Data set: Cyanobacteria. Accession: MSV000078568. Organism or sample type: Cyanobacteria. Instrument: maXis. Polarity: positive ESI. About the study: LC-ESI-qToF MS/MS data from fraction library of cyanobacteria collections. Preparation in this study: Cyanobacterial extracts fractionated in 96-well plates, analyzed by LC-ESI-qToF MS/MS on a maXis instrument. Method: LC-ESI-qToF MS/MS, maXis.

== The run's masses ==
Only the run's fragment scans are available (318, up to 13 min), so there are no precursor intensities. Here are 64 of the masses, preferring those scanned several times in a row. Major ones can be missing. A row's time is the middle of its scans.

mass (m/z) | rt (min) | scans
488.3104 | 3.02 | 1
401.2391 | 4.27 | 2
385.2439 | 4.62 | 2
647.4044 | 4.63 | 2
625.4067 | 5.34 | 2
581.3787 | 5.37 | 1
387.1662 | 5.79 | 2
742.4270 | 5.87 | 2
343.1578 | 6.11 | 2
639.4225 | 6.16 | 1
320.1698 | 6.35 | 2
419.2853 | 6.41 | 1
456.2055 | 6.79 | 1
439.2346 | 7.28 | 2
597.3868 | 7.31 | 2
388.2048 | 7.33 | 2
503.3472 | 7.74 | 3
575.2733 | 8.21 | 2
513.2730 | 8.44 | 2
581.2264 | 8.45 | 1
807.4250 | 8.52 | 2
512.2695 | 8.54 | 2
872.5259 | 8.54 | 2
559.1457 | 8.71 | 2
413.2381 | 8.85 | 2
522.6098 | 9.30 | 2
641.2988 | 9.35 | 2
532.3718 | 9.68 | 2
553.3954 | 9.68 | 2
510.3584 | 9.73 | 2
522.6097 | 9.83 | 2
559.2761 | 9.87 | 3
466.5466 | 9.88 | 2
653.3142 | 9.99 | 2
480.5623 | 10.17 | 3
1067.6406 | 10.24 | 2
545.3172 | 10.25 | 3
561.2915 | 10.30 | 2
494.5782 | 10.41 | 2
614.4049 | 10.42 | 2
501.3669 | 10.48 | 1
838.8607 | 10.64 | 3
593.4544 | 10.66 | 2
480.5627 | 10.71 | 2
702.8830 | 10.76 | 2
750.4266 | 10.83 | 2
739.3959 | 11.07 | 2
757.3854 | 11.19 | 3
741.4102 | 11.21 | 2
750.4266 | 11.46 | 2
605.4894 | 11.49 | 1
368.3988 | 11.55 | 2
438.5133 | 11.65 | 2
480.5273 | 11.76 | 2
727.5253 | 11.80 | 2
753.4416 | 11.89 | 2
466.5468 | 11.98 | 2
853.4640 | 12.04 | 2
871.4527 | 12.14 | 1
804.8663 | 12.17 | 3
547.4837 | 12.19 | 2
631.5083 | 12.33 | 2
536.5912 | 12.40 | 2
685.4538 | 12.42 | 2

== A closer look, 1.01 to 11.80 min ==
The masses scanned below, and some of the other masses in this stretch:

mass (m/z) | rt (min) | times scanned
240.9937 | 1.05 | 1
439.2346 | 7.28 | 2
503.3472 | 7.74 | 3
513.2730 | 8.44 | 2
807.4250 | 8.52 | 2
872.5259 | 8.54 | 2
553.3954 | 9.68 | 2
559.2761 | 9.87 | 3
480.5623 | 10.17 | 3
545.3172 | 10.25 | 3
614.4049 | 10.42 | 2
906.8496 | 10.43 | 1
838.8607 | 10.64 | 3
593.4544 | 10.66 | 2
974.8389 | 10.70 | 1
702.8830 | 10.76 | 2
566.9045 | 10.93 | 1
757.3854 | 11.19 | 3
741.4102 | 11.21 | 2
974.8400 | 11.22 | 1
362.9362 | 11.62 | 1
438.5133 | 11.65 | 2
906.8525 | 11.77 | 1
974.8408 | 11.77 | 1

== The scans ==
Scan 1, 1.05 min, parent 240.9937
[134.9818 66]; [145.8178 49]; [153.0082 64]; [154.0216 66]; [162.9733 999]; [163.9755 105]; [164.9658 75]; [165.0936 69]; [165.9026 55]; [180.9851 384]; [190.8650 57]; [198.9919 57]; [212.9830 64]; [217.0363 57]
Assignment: Reads as inorganic or metal-containing ion. (p = 0.80)

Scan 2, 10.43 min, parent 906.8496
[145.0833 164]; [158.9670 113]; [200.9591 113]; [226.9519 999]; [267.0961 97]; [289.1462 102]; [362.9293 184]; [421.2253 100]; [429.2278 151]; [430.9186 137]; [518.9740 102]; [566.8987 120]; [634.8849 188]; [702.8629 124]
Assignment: Ion formula probably C57H112NO6+. Much of the strong signal is not assigned to this ion.

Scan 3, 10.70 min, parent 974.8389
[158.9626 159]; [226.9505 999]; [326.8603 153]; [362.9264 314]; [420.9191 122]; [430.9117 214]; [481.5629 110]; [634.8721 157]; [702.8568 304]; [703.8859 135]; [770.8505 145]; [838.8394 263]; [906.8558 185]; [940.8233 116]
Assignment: Ion formula probably C60H112NO8+. Much of the strong signal is not assigned to this ion.

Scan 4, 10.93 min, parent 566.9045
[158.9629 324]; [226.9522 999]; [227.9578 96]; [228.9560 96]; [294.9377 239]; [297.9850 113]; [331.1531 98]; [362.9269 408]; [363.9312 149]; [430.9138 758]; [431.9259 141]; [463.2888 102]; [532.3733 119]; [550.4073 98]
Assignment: Reads as inorganic or metal-containing ion. This scan alone may not settle the call. (p = 0.73)

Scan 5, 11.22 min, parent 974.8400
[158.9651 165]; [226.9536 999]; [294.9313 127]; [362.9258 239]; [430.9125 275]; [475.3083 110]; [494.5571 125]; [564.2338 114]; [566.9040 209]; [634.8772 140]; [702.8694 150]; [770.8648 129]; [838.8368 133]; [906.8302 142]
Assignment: Ion formula probably C58H113NNaO8+. Another ion of the same compound would help confirm this. Much of the strong signal is not assigned to this ion.

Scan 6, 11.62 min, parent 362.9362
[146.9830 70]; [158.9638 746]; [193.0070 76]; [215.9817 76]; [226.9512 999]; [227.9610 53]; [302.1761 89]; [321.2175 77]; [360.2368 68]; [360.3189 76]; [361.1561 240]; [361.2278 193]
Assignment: Reads as inorganic or metal-containing ion. (p = 0.80)

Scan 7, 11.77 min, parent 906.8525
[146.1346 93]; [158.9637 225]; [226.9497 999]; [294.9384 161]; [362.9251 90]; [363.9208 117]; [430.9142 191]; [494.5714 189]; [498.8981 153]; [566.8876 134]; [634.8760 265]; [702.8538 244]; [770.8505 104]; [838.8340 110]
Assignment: Ion formula probably C57H112NO6+. Much of the strong signal is not assigned to this ion.

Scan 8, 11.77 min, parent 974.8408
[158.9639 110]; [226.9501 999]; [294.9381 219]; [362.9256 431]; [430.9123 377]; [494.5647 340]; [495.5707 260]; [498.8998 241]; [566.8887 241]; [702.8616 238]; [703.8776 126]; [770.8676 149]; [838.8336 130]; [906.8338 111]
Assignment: Ion formula probably C58H113NNaO8+. Another ion of the same compound would help confirm this. Much of the strong signal is not assigned to this ion.

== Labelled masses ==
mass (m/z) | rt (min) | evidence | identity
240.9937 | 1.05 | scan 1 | probably an inorganic or metal-containing ion
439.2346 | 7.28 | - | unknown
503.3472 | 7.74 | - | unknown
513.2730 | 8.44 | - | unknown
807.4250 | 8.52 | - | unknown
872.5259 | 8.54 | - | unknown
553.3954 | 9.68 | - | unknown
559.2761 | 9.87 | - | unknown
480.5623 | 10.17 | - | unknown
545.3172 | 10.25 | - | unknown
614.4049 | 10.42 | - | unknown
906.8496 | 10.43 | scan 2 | tentatively C57H112NO6+ (the spectrum may be mixed)
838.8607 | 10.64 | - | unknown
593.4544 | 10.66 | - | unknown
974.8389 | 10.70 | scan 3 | tentatively C60H112NO8+ (the spectrum may be mixed)
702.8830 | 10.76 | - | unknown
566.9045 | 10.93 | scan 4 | probably an inorganic or metal-containing ion
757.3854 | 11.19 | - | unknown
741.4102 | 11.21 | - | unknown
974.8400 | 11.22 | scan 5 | tentatively C58H113NNaO8+ (the spectrum may be mixed)
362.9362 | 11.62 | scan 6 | probably an inorganic or metal-containing ion
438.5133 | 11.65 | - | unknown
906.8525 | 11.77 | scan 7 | tentatively C57H112NO6+ (the spectrum may be mixed)
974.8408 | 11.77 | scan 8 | tentatively C58H113NNaO8+ (the spectrum may be mixed)